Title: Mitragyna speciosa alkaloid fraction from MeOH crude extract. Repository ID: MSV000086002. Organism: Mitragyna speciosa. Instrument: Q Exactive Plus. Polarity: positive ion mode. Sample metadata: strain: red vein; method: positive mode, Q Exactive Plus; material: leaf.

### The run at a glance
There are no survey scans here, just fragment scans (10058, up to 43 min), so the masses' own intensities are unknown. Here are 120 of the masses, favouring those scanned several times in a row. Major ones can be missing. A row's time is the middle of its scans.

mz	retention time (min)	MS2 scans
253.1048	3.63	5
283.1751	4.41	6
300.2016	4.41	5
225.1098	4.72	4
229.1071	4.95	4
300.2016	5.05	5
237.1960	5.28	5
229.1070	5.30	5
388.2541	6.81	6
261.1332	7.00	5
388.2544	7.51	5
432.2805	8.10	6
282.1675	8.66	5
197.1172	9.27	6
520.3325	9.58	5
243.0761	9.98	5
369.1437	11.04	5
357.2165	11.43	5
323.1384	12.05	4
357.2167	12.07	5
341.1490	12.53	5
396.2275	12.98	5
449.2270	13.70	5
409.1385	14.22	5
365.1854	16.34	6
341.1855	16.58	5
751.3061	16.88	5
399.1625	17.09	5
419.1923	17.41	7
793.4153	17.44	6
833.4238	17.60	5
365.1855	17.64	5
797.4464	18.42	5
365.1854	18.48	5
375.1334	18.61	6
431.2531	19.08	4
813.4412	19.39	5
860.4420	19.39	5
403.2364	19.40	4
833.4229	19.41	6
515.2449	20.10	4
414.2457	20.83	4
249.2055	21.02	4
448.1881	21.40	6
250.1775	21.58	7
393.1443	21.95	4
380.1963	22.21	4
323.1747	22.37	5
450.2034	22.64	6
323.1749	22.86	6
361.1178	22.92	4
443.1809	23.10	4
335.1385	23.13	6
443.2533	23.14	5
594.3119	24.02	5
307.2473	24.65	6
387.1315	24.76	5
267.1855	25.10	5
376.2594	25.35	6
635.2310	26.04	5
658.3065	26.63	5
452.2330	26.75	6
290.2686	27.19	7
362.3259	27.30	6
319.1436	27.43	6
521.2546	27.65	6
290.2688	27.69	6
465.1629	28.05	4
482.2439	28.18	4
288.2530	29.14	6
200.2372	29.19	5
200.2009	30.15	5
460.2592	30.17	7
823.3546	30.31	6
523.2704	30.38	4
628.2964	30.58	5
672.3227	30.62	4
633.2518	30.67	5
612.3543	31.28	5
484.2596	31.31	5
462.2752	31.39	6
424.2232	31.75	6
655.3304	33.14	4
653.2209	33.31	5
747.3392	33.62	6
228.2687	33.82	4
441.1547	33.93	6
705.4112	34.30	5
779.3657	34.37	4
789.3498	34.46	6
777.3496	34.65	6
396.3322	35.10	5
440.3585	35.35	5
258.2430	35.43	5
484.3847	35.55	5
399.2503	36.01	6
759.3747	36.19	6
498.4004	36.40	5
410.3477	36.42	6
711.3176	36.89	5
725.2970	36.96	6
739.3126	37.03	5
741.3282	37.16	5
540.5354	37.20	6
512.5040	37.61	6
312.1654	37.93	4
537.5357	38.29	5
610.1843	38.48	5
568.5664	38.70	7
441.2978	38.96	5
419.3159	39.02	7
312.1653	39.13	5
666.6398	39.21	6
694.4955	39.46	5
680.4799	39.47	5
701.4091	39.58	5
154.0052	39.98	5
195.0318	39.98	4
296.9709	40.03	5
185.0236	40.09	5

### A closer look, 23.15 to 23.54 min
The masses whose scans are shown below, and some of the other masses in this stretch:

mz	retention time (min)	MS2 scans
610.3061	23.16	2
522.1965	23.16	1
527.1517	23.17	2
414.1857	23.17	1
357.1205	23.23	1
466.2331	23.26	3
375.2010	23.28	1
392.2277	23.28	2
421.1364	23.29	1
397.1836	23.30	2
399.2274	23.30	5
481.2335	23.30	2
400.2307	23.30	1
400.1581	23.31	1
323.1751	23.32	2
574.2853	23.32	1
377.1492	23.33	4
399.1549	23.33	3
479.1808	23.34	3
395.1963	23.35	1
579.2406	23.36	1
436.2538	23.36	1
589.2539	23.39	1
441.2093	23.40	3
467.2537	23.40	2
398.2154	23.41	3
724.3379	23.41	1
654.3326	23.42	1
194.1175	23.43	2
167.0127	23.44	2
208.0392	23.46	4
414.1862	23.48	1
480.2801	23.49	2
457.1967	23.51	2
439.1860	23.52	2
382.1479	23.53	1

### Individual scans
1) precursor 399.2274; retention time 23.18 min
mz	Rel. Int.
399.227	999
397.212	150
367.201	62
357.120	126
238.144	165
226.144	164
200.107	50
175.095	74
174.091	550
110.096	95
Formula C23H30N2O4, ion [M+H]+. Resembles Mitragynine (CCC1CN2CCc3c([nH]c4cccc(OC)c34)C2CC1C(=COC)C(=O)OC) but not peak for peak; possibly an isomer.
Annotated peaks: m/z 110.096 C7H12N+ | m/z 174.091 C11H12NO+ | m/z 200.107 C13H14NO+ loss of C10H17NO3 | m/z 226.144 C12H20NO3+ loss of C11H11NO | m/z 238.144 C13H20NO3+ loss of C10H11NO | m/z 367.201 C22H27N2O3+ loss of CH4O | m/z 399.227 C23H31N2O4+ precursor

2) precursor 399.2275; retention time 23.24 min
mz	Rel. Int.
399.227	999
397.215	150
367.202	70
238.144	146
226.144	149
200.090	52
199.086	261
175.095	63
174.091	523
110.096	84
Tentative: Mitragynine (C23H30N2O4, [M+H]+), CCC1CN2CCc3c([nH]c4cccc(OC)c34)C2CC1C(=COC)C(=O)OC, or a close isomer.
Annotated peaks: m/z 110.096 C7H12N+ | m/z 174.091 C11H12NO+ | m/z 226.144 C12H20NO3+ loss of C11H11NO | m/z 238.144 C13H20NO3+ loss of C10H11NO | m/z 367.202 C22H27N2O3+ loss of CH4O | m/z 399.227 C23H31N2O4+ precursor

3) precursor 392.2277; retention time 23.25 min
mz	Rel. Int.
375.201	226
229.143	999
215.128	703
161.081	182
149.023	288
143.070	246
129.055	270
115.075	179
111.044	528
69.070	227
Ion C18H34NO8+, likely [M+NH4]+ of C18H30O8; structure open.
Annotated peaks: m/z 69.070 C5H9+ | m/z 111.044 C6H7O2+ | m/z 115.075 C6H11O2+ | m/z 129.055 C6H9O3+ | m/z 143.070 C7H11O3+ | m/z 149.023 C8H5O3+ | m/z 161.081 C7H13O4+ | m/z 215.128 C11H19O4+ loss of C7H15NO4 | m/z 229.143 C12H21O4+ loss of C6H13NO4 | m/z 375.201 C18H31O8+ loss of NH3
Structure candidates for C18H30O8 [M+NH4]+, most likely first: CC(C)(COC(=O)CCCCCC(=O)O)COC(=O)CCCCC(=O)O (in silico), p=0.15 | something else, p=0.85

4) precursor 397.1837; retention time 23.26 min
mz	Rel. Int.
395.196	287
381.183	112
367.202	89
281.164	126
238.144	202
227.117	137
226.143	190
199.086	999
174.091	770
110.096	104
Comes out with scan 3, and together they fit one molecule, C18H30O8, as [M+NH4]+ there and [M+Na]+ here. The ion is then C18H30NaO8+.

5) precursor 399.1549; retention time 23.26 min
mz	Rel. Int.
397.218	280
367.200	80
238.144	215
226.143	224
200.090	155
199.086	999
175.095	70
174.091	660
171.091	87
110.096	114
Tentative composition C21H23N2O6+.
Annotated peaks: m/z 110.096 C7H12N+ | m/z 174.091 C11H12NO+ | m/z 199.086 C12H11N2O+

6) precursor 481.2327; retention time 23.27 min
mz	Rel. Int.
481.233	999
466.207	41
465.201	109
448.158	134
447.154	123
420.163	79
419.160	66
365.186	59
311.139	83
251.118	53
Tentative composition C27H33N2O6+.
Annotated peaks: m/z 251.118 C16H15N2O+ | m/z 311.139 C18H19N2O3+ loss of C9H14O3 | m/z 365.186 C22H25N2O3+ loss of C5H8O3 | m/z 419.160 C24H23N2O5+ | m/z 465.201 C26H29N2O6+ loss of CH4 | m/z 481.233 C27H33N2O6+ precursor

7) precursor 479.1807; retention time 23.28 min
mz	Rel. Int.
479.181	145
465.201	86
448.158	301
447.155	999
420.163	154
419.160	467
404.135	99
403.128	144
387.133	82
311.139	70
Losses from the precursor: CH4O to 447.155, C2H4O2 to 419.160. No formula scored well. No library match.

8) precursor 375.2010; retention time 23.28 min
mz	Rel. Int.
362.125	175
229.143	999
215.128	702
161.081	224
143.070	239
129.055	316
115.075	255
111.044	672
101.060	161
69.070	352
Comes out with scan 3, and the two masses fit one molecule, C18H30O8, as [M+NH4]+ there and [M+H]+ here. That would make the ion C18H31O8+.
Annotated peaks: m/z 69.070 C5H9+ | m/z 101.060 C5H9O2+ | m/z 111.044 C6H7O2+ | m/z 115.075 C6H11O2+ | m/z 129.055 C6H9O3+ | m/z 143.070 C7H11O3+ | m/z 161.081 C7H13O4+ | m/z 215.128 C11H19O4+ loss of C7H12O4 | m/z 229.143 C12H21O4+ loss of C6H10O4

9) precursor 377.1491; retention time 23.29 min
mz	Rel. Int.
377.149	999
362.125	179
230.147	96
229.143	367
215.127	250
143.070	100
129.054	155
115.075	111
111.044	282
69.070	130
Fragments with one fitting formula: 69.070 C5H9+. No formula scored well. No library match.

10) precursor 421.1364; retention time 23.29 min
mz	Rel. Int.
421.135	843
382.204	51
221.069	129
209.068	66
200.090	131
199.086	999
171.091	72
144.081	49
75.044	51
Tentative composition C21H22N2NaO6+. This ion alone may not settle the call.
Annotated peaks: m/z 75.044 C3H7O2+ | m/z 144.081 C10H10N+ | m/z 171.091 C11H11N2+ | m/z 199.086 C12H11N2O+ | m/z 209.068 C11H10N2NaO+ | m/z 221.069 C12H10N2NaO+ | m/z 421.135 C21H22N2NaO6+ precursor

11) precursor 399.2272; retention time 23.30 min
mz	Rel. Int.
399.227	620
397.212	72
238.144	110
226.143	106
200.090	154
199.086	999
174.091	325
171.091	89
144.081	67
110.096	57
[M+H]+ of C23H30N2O4; probably Mitragynine, CCC1CN2CCc3c([nH]c4cccc(OC)c34)C2CC1C(=COC)C(=O)OC or a near isomer.
Annotated peaks: m/z 110.096 C7H12N+ | m/z 144.081 C10H10N+ | m/z 171.091 C11H11N2+ | m/z 174.091 C11H12NO+ | m/z 199.086 C12H11N2O+ | m/z 226.143 C12H20NO3+ loss of C11H11NO | m/z 238.144 C13H20NO3+ loss of C10H11NO | m/z 399.227 C23H31N2O4+ precursor

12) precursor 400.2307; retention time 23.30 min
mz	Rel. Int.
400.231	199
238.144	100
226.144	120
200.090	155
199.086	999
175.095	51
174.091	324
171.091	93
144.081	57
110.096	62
[M+H]+ of C23H30N2O4; probably Mitragynine, CCC1CN2CCc3c([nH]c4cccc(OC)c34)C2CC1C(=COC)C(=O)OC or a near isomer. What was isolated is the M+1 isotope of that ion.

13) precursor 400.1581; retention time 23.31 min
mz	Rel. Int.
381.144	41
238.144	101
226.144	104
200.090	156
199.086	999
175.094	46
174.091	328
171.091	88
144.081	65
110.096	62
Tentative composition C21H23N2O6+. What was isolated is the M+1 isotope of that ion.

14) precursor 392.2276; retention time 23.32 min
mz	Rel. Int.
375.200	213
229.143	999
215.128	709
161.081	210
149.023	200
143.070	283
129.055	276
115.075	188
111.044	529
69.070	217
Ion C18H34NO8+, likely [M+NH4]+ of C18H30O8; structure open.
Annotated peaks: m/z 69.070 C5H9+ | m/z 111.044 C6H7O2+ | m/z 115.075 C6H11O2+ | m/z 129.055 C6H9O3+ | m/z 143.070 C7H11O3+ | m/z 149.023 C8H5O3+ | m/z 161.081 C7H13O4+ | m/z 215.128 C11H19O4+ loss of C7H15NO4 | m/z 229.143 C12H21O4+ loss of C6H13NO4 | m/z 375.200 C18H31O8+ loss of NH3
Structure candidates for C18H30O8 [M+NH4]+, most likely first: CC(C)(COC(=O)CCCCCC(=O)O)COC(=O)CCCCC(=O)O (in silico), p=0.15 | something else, p=0.85

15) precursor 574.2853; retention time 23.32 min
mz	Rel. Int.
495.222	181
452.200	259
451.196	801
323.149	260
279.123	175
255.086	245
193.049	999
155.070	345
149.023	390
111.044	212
Tentative composition C27H44NO12+.
Annotated peaks: m/z 111.044 C6H7O2+ | m/z 149.023 C8H5O3+ | m/z 155.070 C8H11O3+ | m/z 193.049 C10H9O4+ | m/z 255.086 C12H15O6+ | m/z 279.123 C15H19O5+ | m/z 323.149 C17H23O6+ | m/z 495.222 C25H35O10+

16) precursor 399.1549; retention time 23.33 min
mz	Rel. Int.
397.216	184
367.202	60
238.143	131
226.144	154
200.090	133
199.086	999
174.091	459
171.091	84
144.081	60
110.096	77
Tentative composition C21H23N2O6+.
Annotated peaks: m/z 110.096 C7H12N+ | m/z 144.081 C10H10N+ | m/z 171.091 C11H11N2+ | m/z 174.091 C11H12NO+ | m/z 199.086 C12H11N2O+

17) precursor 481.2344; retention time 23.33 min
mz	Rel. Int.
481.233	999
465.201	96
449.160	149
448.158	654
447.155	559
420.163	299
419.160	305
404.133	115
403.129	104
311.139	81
Tentative composition C27H33N2O6+. Some main peaks are unassigned, so the spectrum may be mixed.

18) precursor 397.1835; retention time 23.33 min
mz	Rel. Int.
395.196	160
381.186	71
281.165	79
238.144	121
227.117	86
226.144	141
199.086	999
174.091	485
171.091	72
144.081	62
Elutes with scan 3, and together they fit one molecule, C18H30O8, as [M+NH4]+ there and [M+Na]+ here. That would make the ion C18H30NaO8+.

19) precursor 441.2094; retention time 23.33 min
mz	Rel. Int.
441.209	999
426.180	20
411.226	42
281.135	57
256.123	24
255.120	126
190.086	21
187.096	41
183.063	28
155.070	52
Ion C20H34NaO9+, likely [M+Na]+ of C20H34O9; structure open. This ion alone may not settle the call.
Annotated peaks: m/z 155.070 C8H11O3+ | m/z 183.063 C7H12NaO4+ | m/z 187.096 C9H15O4+ | m/z 255.120 C11H20NaO5+ loss of C9H14O4 | m/z 281.135 C13H22NaO5+ loss of C7H12O4 | m/z 441.209 C20H34NaO9+ precursor

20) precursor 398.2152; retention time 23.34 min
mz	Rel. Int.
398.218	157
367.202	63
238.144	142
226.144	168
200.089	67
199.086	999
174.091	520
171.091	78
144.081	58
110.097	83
Ion C23H29N2O4+, likely [M+H]+ of C23H28N2O4; structure open. What was isolated is the M+1 isotope of that ion.

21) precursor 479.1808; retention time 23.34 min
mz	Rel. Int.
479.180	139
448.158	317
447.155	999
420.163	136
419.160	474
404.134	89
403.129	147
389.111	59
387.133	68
Losses from the precursor: CH4O to 447.155, C2H4O2 to 419.160. No formula scored well. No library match.

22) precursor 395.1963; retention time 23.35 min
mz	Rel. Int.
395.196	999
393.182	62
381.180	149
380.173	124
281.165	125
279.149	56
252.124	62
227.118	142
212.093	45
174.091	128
Ion C23H27N2O4+, likely [M+H]+ of C23H26N2O4; structure open.
Annotated peaks: m/z 174.091 C11H12NO+ | m/z 212.093 C13H12N2O+• | m/z 227.118 C14H15N2O+ loss of C9H12O3 | m/z 252.124 C13H18NO4+ loss of C10H9N | m/z 279.149 C18H19N2O+ loss of C5H8O3 | m/z 281.165 C18H21N2O+ loss of C5H6O3 | m/z 380.173 C22H24N2O4+• | m/z 381.180 C22H25N2O4+ loss of CH2 | m/z 395.196 C23H27N2O4+ precursor

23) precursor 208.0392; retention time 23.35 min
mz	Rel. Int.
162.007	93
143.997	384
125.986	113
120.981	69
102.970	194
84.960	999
Reads as calcium adduct ion (CaC7H10N3O2+).

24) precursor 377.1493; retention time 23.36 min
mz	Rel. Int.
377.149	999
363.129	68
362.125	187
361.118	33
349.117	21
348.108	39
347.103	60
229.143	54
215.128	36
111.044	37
Losses from the precursor: C2H4 to 349.117. Fragments with one fitting formula: 111.044 C6H7O2+. No formula scored well. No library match.

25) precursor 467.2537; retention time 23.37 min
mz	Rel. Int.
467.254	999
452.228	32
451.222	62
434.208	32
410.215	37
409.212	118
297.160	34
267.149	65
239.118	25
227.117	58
Formula candidates: C27H35N2O5+ 0.48. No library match.

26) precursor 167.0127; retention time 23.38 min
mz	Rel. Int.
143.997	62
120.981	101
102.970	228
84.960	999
Likely inorganic or metal-containing ion.

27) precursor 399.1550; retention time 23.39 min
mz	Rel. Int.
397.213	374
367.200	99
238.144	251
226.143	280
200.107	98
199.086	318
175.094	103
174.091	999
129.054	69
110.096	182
Tentative composition C21H23N2O6+.
Annotated peaks: m/z 110.096 C7H12N+ | m/z 129.054 C6H9O3+ | m/z 174.091 C11H12NO+ | m/z 199.086 C12H11N2O+ | m/z 200.107 C13H14NO+ loss of C8H9NO5

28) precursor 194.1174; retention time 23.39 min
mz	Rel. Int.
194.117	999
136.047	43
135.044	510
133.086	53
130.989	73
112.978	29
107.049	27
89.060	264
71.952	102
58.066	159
Tentative composition C11H16NO2+. The call may need more than this one scan.
Annotated peaks: m/z 58.066 C3H8N+ loss of C8H8O2 | m/z 107.049 C7H7O+ loss of C4H9NO | m/z 135.044 C8H7O2+ loss of C3H9N | m/z 194.117 C11H16NO2+ precursor

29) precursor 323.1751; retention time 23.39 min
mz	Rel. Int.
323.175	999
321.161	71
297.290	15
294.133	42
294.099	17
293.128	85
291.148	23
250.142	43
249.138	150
Ion C20H23N2O2+, likely [M+H]+ of C20H22N2O2; structure open.
Annotated peaks: m/z 249.138 C17H17N2+ loss of C3H6O2 | m/z 291.148 C19H19N2O+ loss of CH4O | m/z 293.128 C18H17N2O2+ loss of C2H6 | m/z 323.175 C20H23N2O2+ precursor

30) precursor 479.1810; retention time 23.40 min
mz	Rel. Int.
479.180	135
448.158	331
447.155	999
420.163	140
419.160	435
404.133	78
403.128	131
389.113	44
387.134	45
Tentative composition C24H28N2NaO7+. This ion alone may not settle the call.
Annotated peaks: m/z 447.155 C23H24N2NaO6+ loss of CH4O | m/z 479.180 C24H28N2NaO7+ precursor

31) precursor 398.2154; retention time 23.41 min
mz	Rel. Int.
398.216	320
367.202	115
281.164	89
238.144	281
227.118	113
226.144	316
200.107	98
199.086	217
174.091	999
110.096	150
Ion C23H29N2O4+, likely [M+H]+ of C23H28N2O4; structure open. What was isolated is the M+1 isotope of that ion.

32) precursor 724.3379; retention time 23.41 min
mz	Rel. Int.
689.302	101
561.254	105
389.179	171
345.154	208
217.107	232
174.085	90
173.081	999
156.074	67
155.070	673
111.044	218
Ion C32H54NO17+, likely [M+NH4]+ of C32H50O17; structure open.
Annotated peaks: m/z 111.044 C6H7O2+ | m/z 155.070 C8H11O3+ | m/z 173.081 C8H13O4+ | m/z 217.107 C10H17O5+ | m/z 345.154 C16H25O8+ | m/z 389.179 C18H29O9+ | m/z 561.254 C26H41O13+ loss of C6H13NO4 | m/z 689.302 C32H49O16+ loss of H2O + NH3

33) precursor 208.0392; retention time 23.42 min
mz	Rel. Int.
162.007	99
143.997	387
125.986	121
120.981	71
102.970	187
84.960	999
Reads as calcium adduct ion (CaC7H10N3O2+).

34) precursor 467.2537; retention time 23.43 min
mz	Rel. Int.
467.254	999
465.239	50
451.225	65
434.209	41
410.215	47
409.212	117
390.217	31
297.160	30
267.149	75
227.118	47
Formula candidates: C27H35N2O5+ 0.30. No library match.

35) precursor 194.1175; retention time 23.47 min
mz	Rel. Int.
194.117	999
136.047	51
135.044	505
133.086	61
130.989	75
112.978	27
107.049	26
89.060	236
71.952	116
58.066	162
Tentative composition C11H16NO2+. The call may need more than this one scan.
Annotated peaks: m/z 58.066 C3H8N+ loss of C8H8O2 | m/z 107.049 C7H7O+ loss of C4H9NO | m/z 135.044 C8H7O2+ loss of C3H9N | m/z 194.117 C11H16NO2+ precursor

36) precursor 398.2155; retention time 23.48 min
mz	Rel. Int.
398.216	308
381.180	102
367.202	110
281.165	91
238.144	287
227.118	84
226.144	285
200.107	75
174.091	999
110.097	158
Ion C23H29N2O4+, likely [M+H]+ of C23H28N2O4; structure open. What was isolated is the M+1 isotope of that ion.

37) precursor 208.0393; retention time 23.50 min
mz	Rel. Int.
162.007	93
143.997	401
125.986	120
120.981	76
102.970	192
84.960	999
Reads as calcium adduct ion (CaC7H10N3O2+).

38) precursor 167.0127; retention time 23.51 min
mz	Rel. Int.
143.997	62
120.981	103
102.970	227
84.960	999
Likely inorganic or metal-containing ion.

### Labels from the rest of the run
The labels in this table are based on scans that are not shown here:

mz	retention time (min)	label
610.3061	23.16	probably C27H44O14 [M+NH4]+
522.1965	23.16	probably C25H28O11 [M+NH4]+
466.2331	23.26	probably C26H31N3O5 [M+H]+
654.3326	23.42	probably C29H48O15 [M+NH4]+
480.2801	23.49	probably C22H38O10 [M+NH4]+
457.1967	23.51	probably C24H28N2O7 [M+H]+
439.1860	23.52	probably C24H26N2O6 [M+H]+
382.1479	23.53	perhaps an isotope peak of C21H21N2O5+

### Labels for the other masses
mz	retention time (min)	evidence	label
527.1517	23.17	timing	probably [M+Na]+ of the molecule that gives 522.1965 (C25H28O11)
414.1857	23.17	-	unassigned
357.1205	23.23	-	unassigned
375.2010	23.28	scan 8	probably C18H30O8 [M+H]+
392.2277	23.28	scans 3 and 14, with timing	probably [M+NH4]+ of the molecule that gives 375.2010 (C18H30O8)
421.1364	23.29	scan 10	tentatively C21H22N2NaO6+
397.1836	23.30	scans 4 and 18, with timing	probably [M+Na]+ of the molecule that gives 375.2010 (C18H30O8)
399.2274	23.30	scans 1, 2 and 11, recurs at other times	likely Mitragynine or an isomer, C23H30N2O4 [M+H]+ (perhaps background, or a peak's tail)
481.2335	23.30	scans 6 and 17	tentatively C27H33N2O6+
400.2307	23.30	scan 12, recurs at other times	perhaps an isotope peak of C23H31N2O4+ (perhaps background, or a peak's tail)
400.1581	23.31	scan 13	perhaps an isotope peak of C21H23N2O6+
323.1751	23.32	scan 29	probably C20H22N2O2 [M+H]+
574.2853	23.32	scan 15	tentatively C27H44NO12+
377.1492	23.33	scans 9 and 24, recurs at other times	unassigned (perhaps background, or a peak's tail)
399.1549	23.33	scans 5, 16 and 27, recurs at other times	tentatively C21H23N2O6+ (perhaps background, or a peak's tail)
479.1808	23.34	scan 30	tentatively C24H28N2NaO7+
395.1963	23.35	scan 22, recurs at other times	probably C23H26N2O4 [M+H]+ (perhaps background, or a peak's tail)
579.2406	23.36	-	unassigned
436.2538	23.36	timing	probably [M+NH4]+ of the molecule that gives 441.2093 (C20H34O9)
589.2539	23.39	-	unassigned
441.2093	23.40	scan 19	probably C20H34O9 [M+Na]+
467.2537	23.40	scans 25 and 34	unassigned
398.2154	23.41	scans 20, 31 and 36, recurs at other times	perhaps an isotope peak of C23H29N2O4+ (perhaps background, or a peak's tail)
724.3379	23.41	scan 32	probably C32H50O17 [M+NH4]+
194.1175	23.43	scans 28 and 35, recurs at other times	tentatively C11H16NO2+ (perhaps background, or a peak's tail)
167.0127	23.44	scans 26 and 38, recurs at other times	probably an inorganic or metal-containing ion (perhaps background, or a peak's tail)
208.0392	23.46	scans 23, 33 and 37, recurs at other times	probably a calcium adduct ion (perhaps background, or a peak's tail)
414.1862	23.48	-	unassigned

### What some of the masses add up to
- At 23.16 min, 2 masses probably come from one molecule, C25H28O11: 522.1965 [M+NH4]+ and 527.1517 [M+Na]+.
- At 23.28 min, 3 masses probably come from one molecule, C18H30O8: 375.2010 [M+H]+, 397.1836 [M+Na]+ and 392.2277 [M+NH4]+.
- At 23.40 min, 2 masses probably come from one molecule, C20H34O9: 441.2093 [M+Na]+ and 436.2538 [M+NH4]+.